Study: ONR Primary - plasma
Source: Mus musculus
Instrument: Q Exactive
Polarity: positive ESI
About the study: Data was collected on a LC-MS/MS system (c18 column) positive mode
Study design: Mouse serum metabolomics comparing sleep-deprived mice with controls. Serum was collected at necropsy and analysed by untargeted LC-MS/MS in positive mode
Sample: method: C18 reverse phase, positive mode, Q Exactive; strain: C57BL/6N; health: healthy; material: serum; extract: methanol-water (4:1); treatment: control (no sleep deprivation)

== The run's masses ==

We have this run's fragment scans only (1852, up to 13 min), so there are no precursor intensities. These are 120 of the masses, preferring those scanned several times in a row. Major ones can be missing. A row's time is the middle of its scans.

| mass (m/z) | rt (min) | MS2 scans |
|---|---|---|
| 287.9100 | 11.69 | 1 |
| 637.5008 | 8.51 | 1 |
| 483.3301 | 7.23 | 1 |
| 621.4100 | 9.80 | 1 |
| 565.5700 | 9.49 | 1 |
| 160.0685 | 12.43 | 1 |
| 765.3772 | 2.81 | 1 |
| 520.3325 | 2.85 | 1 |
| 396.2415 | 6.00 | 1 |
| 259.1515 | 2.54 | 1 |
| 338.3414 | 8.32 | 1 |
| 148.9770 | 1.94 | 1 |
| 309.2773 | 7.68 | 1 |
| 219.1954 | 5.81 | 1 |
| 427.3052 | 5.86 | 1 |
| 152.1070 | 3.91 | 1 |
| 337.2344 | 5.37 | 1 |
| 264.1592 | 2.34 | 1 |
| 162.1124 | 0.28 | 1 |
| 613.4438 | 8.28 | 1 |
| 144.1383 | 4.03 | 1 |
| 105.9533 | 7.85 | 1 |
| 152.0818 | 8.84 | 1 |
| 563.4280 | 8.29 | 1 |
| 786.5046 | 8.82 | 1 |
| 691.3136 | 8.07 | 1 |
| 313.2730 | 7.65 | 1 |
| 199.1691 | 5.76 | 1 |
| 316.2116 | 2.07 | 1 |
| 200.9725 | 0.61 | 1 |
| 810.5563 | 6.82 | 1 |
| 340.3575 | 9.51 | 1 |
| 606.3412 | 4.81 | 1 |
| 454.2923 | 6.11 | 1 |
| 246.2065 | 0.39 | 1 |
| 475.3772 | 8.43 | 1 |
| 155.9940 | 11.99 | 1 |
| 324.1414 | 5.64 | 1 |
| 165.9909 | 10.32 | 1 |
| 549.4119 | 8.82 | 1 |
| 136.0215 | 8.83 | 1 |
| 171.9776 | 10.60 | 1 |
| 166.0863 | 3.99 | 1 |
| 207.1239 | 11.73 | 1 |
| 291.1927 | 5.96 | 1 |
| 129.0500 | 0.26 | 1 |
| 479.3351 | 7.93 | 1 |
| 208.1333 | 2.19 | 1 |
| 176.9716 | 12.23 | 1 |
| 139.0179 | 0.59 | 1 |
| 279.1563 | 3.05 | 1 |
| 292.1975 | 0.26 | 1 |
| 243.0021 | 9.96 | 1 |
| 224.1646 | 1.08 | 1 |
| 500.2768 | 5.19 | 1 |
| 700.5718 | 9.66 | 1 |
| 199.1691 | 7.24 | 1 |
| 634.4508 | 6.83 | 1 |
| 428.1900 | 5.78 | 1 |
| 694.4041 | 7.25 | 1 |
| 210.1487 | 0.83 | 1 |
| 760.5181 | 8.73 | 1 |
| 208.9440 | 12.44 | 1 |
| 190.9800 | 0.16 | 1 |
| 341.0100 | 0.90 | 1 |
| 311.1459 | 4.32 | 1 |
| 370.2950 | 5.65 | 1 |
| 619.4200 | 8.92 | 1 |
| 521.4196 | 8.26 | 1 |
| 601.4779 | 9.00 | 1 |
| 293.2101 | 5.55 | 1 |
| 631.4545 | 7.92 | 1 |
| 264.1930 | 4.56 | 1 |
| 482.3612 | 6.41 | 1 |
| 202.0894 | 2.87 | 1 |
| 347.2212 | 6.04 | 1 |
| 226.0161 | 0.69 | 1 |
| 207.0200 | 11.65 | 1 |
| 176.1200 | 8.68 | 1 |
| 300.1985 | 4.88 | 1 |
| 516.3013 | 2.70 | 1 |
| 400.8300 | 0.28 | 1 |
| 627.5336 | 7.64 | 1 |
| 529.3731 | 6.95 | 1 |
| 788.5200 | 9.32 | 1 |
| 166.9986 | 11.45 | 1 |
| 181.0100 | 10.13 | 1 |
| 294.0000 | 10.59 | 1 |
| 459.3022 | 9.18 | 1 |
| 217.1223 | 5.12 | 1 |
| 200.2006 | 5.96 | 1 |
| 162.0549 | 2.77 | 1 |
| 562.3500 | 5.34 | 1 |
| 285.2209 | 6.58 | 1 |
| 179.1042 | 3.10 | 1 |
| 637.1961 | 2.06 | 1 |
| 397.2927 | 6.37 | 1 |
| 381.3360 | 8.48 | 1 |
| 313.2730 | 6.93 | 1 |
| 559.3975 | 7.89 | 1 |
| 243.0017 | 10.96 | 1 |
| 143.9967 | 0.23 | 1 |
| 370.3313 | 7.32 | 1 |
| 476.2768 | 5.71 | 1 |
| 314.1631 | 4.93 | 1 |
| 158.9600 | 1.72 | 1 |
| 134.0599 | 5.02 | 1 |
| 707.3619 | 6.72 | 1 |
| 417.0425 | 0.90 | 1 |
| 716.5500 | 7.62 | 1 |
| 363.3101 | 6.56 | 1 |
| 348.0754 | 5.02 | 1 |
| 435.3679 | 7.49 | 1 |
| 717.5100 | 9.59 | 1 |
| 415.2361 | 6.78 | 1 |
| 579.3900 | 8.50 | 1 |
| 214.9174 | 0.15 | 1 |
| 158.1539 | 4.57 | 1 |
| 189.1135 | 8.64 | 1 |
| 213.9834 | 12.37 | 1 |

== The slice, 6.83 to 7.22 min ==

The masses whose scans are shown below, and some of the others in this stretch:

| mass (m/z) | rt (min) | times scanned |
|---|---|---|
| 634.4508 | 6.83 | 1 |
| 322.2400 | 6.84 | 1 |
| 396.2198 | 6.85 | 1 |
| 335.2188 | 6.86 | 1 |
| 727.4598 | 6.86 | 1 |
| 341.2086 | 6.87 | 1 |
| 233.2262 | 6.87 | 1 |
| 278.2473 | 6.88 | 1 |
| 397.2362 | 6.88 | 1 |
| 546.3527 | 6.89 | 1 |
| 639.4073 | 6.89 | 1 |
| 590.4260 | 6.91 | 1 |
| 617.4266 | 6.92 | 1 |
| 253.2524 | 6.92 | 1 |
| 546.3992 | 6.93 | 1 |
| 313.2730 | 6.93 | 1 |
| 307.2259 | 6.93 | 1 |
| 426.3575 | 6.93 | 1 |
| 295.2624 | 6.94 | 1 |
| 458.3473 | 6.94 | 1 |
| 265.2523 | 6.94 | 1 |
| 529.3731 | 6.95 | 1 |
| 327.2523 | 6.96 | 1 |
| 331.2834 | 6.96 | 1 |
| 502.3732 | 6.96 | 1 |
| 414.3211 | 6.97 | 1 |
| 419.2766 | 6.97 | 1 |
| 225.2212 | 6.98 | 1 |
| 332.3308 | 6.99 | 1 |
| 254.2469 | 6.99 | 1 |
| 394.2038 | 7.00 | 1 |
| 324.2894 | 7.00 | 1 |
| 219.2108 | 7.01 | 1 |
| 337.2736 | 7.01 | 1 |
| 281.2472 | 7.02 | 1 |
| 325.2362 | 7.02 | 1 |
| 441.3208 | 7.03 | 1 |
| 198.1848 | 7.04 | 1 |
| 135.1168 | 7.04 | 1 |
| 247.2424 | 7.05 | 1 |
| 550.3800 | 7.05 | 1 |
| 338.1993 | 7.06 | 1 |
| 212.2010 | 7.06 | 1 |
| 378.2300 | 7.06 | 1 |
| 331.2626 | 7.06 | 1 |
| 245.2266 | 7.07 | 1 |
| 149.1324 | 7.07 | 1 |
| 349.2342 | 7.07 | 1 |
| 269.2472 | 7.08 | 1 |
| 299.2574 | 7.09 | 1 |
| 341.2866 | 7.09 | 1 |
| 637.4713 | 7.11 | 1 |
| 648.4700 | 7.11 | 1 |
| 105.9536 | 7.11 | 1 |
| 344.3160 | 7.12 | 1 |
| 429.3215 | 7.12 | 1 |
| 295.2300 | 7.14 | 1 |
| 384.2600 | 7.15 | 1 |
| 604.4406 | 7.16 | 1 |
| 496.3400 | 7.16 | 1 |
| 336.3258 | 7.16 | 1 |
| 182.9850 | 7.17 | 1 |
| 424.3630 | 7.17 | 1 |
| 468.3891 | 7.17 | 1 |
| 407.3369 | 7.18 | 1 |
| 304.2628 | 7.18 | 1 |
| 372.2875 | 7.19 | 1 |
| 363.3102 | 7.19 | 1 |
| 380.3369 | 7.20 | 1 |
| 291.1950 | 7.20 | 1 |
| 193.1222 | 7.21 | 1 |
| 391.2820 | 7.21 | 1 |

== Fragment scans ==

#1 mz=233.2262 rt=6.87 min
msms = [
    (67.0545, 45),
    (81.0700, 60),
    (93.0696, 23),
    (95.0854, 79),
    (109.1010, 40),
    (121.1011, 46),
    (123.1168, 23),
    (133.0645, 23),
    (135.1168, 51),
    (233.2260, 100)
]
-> Peaks explained: 135.1168 C10H15+, 121.1011 C9H13+, 109.1010 C8H13+, 95.0854 C7H11+, 81.0700 C6H9+, 67.0545 C5H7+. The ion is C17H29+. Estimated probability 1.00.

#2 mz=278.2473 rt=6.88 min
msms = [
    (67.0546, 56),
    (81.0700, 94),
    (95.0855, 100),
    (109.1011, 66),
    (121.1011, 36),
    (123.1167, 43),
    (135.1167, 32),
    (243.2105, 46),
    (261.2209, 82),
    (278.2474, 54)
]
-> The ion is C18H32NO+. Estimated probability 0.96.

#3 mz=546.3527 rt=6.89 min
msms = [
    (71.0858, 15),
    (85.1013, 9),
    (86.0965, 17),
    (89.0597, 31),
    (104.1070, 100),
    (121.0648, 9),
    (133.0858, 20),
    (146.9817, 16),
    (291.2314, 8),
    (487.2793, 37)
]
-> Fragment formulas: 487.2793 C23H45NaO7P+, 104.1070 C5H14NO+, 86.0965 C5H12N+. C26H54NO7P, [M+Na]+: LPC 18:0 or an isomer (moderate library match). (lysophosphatidylcholine)

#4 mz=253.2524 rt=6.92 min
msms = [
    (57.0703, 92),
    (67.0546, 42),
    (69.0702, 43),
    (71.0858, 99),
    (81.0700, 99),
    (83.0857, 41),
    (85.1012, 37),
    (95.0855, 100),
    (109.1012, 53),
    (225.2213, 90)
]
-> Peaks explained: 95.0855 C7H11+, 81.0700 C6H9+. The ion is C17H33O+. Estimated probability 0.98.
Chance of each structure for C17H34O2 [M+H-H2O]+: 4-hydroxyheptadecan-6-one, CCCCCCCCCCCC(=O)CC(O)CCC 0.17 | FA 17:0, CCCCCCCCCCCCCCCCC(=O)O 0.03 | 1-hydroxyheptadecan-4-one, CCCCCCCCCCCCCC(=O)CCCO 0.03 | other 0.77

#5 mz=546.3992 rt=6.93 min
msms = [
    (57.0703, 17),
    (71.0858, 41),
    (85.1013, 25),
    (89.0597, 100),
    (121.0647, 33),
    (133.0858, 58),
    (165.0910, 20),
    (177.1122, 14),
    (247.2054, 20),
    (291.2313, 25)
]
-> Fragment formulas: 291.2313 C19H31O2+, 121.0647 C8H9O+, 85.1013 C6H13+, 71.0858 C5H11+. The ion is C29H56NO8+. Estimated probability 1.00. Likely class: Benzene and substituted derivatives.

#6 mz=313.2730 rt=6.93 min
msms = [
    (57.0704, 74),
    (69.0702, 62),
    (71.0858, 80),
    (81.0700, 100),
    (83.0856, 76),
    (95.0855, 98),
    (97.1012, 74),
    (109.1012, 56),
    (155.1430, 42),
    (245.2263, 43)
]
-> The ion is C19H37O3+. Estimated probability 1.00. Likely class: Fatty Acyls.

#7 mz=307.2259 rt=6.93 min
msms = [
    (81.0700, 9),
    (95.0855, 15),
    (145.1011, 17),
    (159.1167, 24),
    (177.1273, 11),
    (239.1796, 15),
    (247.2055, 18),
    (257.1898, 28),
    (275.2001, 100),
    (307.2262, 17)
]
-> Fragment formulas: 275.2001 C18H27O2+, 257.1898 C18H25O+, 247.2055 C17H27O+, 159.1167 C12H15+. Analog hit: FA 18:2;O3 | [M+H-2H2O]+ | delta +14.0157 | +CH2. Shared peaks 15, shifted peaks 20. Ion formula C19H31O3+. Likely change: one more CH2 (methylated form or homolog). The scaffold is a hypothesis.

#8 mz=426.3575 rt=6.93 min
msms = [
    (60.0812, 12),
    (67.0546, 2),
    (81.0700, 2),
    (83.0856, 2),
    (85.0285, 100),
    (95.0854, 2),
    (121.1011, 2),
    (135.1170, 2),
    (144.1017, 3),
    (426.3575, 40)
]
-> Peaks explained: 85.0285 C4H5O2+, 60.0812 C3H10N+. The ion is C25H48NO4+. Estimated probability 1.00.

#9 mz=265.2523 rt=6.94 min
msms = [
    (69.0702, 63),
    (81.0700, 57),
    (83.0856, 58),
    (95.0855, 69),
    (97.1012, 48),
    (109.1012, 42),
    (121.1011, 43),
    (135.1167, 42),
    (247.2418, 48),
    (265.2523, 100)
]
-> Lipid FA 18:1 (C18H34O2, [M+H-H2O]+), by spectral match. Compound class: fatty acid.

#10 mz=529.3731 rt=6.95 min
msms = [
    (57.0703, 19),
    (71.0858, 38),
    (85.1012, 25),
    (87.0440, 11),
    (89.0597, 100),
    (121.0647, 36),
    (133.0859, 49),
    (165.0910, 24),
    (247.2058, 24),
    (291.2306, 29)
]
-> Assigned product ions: 165.0910 C10H13O2+, 121.0647 C8H9O+, 85.1012 C6H13+, 71.0858 C5H11+. Likely formula C29H52O8 ([M+H]+, ion C29H53O8+). Estimated probability 0.98. Likely class: Phenol ethers.
Chance of each structure for C29H52O8 [M+H]+: CCCCCCCCCc1ccc(OCCOCCOCCOCCOCCOCCOCCO)cc1 0.43 | CCCCCCC(C)(C)c1ccc(OCCOCCOCCOCCOCCOCCOCCO)cc1 0.05 | CCCCCCCCCc1ccccc1OCCOCCOCCOCCOCCOCCOCCO 0.03 | other 0.49

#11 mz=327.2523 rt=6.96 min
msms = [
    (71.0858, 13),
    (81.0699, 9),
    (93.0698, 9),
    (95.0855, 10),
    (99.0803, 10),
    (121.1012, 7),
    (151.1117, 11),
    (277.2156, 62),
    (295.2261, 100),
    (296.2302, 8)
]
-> Assigned product ions: 295.2261 C18H31O3+, 277.2156 C18H29O2+. Likely formula C19H34O4 ([M+H]+, ion C19H35O4+). Estimated probability 0.97. Likely class: Fatty Acyls.
Chance of each structure for C19H34O4 [M+H]+: methyl 9,12-dioxooctadecanoate, CCCCCCC(=O)CCC(=O)CCCCCCCC(=O)OC 0.22 | methyl 8,11-dioxooctadecanoate, CCCCCCCC(=O)CCC(=O)CCCCCCC(=O)OC 0.03 | other 0.75

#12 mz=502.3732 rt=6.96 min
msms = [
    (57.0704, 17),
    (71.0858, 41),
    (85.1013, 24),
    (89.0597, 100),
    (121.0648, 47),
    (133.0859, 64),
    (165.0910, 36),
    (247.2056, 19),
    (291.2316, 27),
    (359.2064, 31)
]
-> Assigned ions: 359.2064 C18H31O7+, 247.2056 C17H27O+, 165.0910 C10H13O2+, 121.0648 C8H9O+, 85.1013 C6H13+, 71.0858 C5H11+. The ion is C27H52NO7+. Estimated probability 1.00. Likely class: Benzene and substituted derivatives.

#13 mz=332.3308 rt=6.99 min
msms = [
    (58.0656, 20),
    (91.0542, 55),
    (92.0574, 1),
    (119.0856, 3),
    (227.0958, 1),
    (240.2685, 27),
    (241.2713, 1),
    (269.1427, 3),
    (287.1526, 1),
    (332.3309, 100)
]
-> Fragment formulas: 240.2685 C16H34N+, 91.0542 C7H7+, 58.0656 C3H8N+. The ion is C23H42N+. Estimated probability 1.00. Likely class: Benzene and substituted derivatives.

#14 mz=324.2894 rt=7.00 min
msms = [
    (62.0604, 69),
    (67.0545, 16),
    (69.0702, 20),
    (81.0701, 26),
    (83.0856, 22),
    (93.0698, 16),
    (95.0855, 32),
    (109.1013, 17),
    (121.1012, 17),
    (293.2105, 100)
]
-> Peaks explained: 95.0855 C7H11+, 81.0701 C6H9+, 62.0604 C2H8NO+. Level 3: NAE 18:2 | C20H37NO2 | [M+H]+. Double-bond position and branching are not determined.

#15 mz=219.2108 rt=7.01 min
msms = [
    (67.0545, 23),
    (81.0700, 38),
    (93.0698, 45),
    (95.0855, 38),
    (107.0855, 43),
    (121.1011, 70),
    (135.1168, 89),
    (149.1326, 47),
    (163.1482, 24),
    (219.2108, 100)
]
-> Peaks explained: 149.1326 C11H17+, 135.1168 C10H15+, 121.1011 C9H13+. The ion is C16H27+. Estimated probability 1.00.

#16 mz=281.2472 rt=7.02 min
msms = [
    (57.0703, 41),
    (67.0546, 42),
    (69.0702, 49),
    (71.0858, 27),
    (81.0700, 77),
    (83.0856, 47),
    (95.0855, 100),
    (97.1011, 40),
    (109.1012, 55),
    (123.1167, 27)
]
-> The ion is C18H33O2+. Estimated probability 1.00.

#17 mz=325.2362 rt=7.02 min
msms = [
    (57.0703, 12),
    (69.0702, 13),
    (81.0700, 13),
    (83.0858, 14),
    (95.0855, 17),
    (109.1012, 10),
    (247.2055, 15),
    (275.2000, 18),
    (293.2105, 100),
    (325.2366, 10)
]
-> Fragments: 293.2105 C18H29O3+, 275.2000 C18H27O2+, 247.2055 C17H27O+, 95.0855 C7H11+, 83.0858 C6H11+, 81.0700 C6H9+. Likely formula C19H32O4 ([M+H]+, ion C19H33O4+). Estimated probability 0.77.

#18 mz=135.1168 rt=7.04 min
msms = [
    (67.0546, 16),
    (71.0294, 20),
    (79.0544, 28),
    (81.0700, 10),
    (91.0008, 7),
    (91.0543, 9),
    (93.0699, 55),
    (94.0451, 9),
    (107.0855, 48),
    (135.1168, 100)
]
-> Fragments: 107.0855 C8H11+, 93.0699 C7H9+, 79.0544 C6H7+, 67.0546 C5H7+. The ion is C10H15+. Estimated probability 0.99.

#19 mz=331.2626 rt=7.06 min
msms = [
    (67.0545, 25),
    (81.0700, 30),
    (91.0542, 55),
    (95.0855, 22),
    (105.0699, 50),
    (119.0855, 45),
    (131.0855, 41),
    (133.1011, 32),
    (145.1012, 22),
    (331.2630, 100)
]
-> Assigned product ions: 119.0855 C9H11+, 105.0699 C8H9+, 91.0542 C7H7+. The ion is C22H35O2+. Estimated probability 1.00.

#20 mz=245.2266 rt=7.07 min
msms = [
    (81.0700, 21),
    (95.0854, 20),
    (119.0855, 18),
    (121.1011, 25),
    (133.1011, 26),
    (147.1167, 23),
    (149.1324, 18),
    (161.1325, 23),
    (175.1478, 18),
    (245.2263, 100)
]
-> Peaks explained: 161.1325 C12H17+, 147.1167 C11H15+, 133.1011 C10H13+, 121.1011 C9H13+. The ion is C18H29+. Estimated probability 1.00.

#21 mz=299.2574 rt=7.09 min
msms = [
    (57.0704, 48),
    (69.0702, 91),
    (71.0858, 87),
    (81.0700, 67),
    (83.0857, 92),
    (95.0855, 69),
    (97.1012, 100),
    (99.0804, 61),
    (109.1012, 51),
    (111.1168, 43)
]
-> The ion is C18H35O3+. Estimated probability 1.00.

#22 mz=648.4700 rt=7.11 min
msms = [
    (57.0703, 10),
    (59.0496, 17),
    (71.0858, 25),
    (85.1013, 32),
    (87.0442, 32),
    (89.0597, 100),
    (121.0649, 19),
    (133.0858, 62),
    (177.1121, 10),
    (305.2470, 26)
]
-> Fragment formulas: 305.2470 C20H33O2+, 87.0442 C4H7O2+, 85.1013 C6H13+, 71.0858 C5H11+. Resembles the [M+NH4]+ spectrum of Nonoxynol-9 (CCCCCCCCCc1ccc(OCCOCCOCCOCCOCCOCCOCCOCCOCCO)cc1, m/z 634.4525); the precursor differs by +CH2. (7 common, 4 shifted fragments) So [M+NH4]+ of C34H62O10. Probably one more CH2 (methylated form or homolog); the site is not known. The formula is firmer than the structure.

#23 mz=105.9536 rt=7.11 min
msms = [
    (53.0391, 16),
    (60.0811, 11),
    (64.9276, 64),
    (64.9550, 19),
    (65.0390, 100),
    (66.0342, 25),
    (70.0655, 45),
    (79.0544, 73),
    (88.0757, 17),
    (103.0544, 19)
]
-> No confident match or formula.

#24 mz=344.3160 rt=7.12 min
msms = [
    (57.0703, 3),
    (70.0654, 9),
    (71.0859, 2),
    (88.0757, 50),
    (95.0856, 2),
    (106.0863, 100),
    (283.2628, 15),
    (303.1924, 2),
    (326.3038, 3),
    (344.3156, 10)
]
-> Peaks explained: 283.2628 C18H35O2+, 106.0863 C4H12NO2+, 88.0757 C4H10NO+. Likely N,N-bis(2-hydroxyethyl)hexadecanamide, CCCCCCCCCCCCCCCC(=O)N(CCO)CCO or a close isomer (C20H41NO3, [M+H]+). Estimated probability 0.77. Likely class: Fatty Acyls.

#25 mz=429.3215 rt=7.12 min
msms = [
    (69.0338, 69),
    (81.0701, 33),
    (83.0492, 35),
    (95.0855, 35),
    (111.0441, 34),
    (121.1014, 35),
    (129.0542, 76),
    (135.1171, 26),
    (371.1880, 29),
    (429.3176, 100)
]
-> Low-mass fragments fit 129.0542 C6H9O3+, 121.1014 C9H13+, 95.0855 C7H11+, 83.0492 C5H7O+, 69.0338 C4H5O+. Ranked ion formulas (unconfirmed): C24H45O6+ 0.46.

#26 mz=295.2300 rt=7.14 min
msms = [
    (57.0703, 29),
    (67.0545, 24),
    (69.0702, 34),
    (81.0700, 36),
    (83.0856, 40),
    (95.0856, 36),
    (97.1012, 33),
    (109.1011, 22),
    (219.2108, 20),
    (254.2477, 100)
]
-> Low-mass fragments fit 95.0856 C7H11+, 83.0856 C6H11+, 81.0700 C6H9+, 69.0702 C5H9+, 57.0703 C4H9+.

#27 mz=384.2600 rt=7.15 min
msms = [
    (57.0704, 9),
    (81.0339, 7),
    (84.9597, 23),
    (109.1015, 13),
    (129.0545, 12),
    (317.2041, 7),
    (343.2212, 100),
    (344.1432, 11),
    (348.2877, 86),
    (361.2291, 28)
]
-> Low-mass fragments fit 129.0545 C6H9O3+, 109.1015 C8H13+, 81.0339 C5H5O+, 57.0704 C4H9+.

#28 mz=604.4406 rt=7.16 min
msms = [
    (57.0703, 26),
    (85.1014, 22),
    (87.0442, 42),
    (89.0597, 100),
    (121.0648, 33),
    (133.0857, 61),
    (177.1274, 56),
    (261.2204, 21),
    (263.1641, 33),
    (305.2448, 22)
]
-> Fragment formulas: 177.1274 C12H17O+, 87.0442 C4H7O2+. Likely formula C32H58O9 ([M+NH4]+, ion C32H62NO9+). Estimated probability 0.98. Likely class: Benzene and substituted derivatives.

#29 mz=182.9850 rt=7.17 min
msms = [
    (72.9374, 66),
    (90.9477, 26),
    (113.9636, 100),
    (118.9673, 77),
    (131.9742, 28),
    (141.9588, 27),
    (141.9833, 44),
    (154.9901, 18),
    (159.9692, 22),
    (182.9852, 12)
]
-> Reads as inorganic or metal-containing ion. Estimated probability 0.80.

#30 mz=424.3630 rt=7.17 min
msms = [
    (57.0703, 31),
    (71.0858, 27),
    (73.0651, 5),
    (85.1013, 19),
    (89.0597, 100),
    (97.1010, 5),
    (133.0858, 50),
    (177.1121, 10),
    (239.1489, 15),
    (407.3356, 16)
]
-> Mass differences fit NH3 to 407.3356. Fragment formulas: 407.3356 C22H47O6+, 85.1013 C6H13+, 71.0858 C5H11+, 57.0703 C4H9+. Tentatively Laureth-5, CCCCCCCCCCCCOCCOCCOCCOCCOCCO or a related isomer (C22H46O6, [M+NH4]+). Estimated probability 0.69. Likely class: Organooxygen compounds.

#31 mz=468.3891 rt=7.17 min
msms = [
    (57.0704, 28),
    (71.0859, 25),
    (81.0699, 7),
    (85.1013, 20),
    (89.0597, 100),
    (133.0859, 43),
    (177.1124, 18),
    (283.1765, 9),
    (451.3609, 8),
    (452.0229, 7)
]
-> Assigned product ions: 85.1013 C6H13+, 71.0859 C5H11+, 57.0704 C4H9+. Tentatively Hexaethylene glycol monododecyl ether, CCCCCCCCCCCCOCCOCCOCCOCCOCCOCCO or a related isomer (C24H50O7, [M+NH4]+). Estimated probability 0.55. Likely class: Organooxygen compounds.

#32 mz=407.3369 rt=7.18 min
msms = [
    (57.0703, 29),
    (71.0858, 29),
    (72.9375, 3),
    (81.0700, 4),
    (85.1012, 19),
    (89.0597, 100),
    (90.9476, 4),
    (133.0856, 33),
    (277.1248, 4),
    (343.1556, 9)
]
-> Appears at about the same time as scan 30, and the two masses fit one molecule, C22H46O6, as [M+NH4]+ there and [M+H]+ here. Fragments: 85.1012 C6H13+, 71.0858 C5H11+, 57.0703 C4H9+. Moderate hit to Laureth-5, CCCCCCCCCCCCOCCOCCOCCOCCOCCO; C22H46O6 as [M+H]+. The formula is firmer than the structure. Branching and double-bond position are not determined by this spectrum. (Organooxygen compounds)

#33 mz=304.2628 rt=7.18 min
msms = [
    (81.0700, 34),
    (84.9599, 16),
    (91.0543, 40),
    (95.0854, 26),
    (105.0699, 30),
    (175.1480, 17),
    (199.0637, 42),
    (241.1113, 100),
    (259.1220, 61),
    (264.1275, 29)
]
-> Tentative composition C20H34NO+. This scan alone may not settle the call.

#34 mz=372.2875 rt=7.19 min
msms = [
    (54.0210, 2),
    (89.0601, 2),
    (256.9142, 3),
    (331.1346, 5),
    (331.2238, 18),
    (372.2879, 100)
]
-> The ion is C22H39NNaO2+. This ion alone may not settle the call.

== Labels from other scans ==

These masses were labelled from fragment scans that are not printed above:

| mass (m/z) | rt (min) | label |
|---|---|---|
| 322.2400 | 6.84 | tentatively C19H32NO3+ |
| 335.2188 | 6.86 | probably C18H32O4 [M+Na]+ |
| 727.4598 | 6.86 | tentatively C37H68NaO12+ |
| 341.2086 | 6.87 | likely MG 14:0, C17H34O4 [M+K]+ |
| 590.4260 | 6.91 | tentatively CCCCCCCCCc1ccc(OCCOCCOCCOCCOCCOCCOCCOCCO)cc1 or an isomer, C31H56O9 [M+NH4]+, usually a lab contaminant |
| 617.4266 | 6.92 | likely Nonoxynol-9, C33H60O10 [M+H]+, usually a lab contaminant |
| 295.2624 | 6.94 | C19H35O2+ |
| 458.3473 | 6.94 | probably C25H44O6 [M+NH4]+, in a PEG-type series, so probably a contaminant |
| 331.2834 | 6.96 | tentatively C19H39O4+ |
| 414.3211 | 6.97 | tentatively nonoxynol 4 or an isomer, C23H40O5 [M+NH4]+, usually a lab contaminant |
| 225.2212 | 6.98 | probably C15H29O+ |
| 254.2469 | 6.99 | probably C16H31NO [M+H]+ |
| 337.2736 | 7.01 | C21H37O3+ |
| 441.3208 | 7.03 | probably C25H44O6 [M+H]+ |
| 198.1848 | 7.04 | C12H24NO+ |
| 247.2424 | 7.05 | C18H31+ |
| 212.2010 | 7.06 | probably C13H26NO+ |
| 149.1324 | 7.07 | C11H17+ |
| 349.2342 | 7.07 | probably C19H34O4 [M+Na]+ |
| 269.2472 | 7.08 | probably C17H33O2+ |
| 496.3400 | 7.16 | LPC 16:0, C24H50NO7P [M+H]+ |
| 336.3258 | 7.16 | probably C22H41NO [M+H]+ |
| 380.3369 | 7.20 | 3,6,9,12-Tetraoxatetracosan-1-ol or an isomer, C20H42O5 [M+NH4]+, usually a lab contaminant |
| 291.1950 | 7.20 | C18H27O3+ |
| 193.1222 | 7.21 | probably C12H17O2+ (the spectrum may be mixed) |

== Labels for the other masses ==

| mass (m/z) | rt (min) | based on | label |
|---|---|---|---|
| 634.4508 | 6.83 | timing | probably [M+NH4]+ of the molecule that gives 617.4266 (likely Nonoxynol-9), usually a lab contaminant |
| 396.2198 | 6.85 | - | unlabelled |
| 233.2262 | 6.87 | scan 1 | C17H29+ |
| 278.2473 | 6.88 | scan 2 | C18H32NO+ |
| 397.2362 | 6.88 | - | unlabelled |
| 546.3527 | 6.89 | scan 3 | tentatively LPC 18:0 or an isomer, C26H54NO7P [M+Na]+ |
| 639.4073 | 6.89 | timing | probably [M+Na]+ of the molecule that gives 617.4266 (likely Nonoxynol-9), usually a lab contaminant |
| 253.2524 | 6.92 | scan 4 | C17H33O+ |
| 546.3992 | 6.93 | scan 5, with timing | probably [M+NH4]+ of the molecule that gives 529.3731 (C29H52O8) |
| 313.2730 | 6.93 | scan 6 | C19H37O3+ |
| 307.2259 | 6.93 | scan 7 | C19H31O3+ |
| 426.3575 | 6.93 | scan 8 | C25H48NO4+ |
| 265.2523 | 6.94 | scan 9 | putatively FA 18:1, C18H34O2 [M+H-H2O]+ |
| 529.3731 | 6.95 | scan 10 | probably C29H52O8 [M+H]+ |
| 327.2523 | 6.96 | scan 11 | probably C19H34O4 [M+H]+ |
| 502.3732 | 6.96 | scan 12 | C27H52NO7+, in a PEG-type series, so probably a contaminant |
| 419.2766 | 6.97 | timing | probably [M+Na]+ of the molecule that gives 414.3211 (tentatively nonoxynol 4 or an isomer), usually a lab contaminant |
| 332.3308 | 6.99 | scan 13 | C23H42N+ |
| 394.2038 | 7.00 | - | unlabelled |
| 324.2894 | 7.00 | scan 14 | NAE 18:2, C20H37NO2 [M+H]+ |
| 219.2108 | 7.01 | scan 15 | C16H27+ |
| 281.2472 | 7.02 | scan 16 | C18H33O2+ |
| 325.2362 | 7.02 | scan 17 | probably C19H32O4 [M+H]+ |
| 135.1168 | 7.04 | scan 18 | C10H15+ |
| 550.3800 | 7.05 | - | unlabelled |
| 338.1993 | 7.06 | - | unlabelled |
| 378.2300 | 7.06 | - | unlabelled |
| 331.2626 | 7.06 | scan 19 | C22H35O2+ |
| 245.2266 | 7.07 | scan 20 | C18H29+ |
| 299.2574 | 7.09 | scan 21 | C18H35O3+ |
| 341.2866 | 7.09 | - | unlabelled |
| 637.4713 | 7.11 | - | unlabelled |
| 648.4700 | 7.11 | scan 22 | probably C34H62O10 [M+NH4]+ |
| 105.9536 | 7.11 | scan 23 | unlabelled |
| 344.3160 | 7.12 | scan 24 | likely N,N-bis(2-hydroxyethyl)hexadecanamide or an isomer, C20H41NO3 [M+H]+, usually a lab contaminant |
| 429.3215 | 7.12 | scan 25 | unlabelled |
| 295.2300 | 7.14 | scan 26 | unlabelled |
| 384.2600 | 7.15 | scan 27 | unlabelled |
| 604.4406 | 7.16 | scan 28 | probably C32H58O9 [M+NH4]+ |
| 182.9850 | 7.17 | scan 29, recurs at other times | probably an inorganic or metal-containing ion (perhaps background, or a peak's tail) |
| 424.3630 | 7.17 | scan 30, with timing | probably [M+NH4]+ of the molecule that gives 407.3369 (tentatively Laureth-5 or an isomer), usually a lab contaminant |
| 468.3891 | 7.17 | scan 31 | tentatively Hexaethylene glycol monododecyl ether or an isomer, C24H50O7 [M+NH4]+, usually a lab contaminant |
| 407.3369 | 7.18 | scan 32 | tentatively Laureth-5 or an isomer, C22H46O6 [M+H]+, usually a lab contaminant |
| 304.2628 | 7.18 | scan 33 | tentatively C20H34NO+ |
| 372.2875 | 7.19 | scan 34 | probably C22H39NNaO2+ |
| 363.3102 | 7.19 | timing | probably [M+H]+ of the molecule that gives 380.3369 (3,6,9,12-Tetraoxatetracosan-1-ol or an isomer), usually a lab contaminant |
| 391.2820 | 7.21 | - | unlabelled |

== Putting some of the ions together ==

- At 6.92 min, 3 masses probably come from one molecule, likely Nonoxynol-9 (C33H60O10), usually a lab contaminant: 617.4266 [M+H]+, 639.4073 [M+Na]+ and 634.4508 [M+NH4]+.
- At 6.95 min, 2 masses probably come from one molecule, C29H52O8: 529.3731 [M+H]+ and 546.3992 [M+NH4]+.
- At 6.97 min, 2 masses probably come from one molecule, tentatively nonoxynol 4 or an isomer (C23H40O5), usually a lab contaminant: 414.3211 [M+NH4]+ and 419.2766 [M+Na]+.
- At 7.18 min, 2 masses probably come from one molecule, tentatively Laureth-5 or an isomer (C22H46O6), usually a lab contaminant: 407.3369 [M+H]+ and 424.3630 [M+NH4]+.
- At 7.20 min, 2 masses probably come from one molecule, 3,6,9,12-Tetraoxatetracosan-1-ol or an isomer (C20H42O5), usually a lab contaminant: 380.3369 [M+NH4]+ and 363.3102 [M+H]+.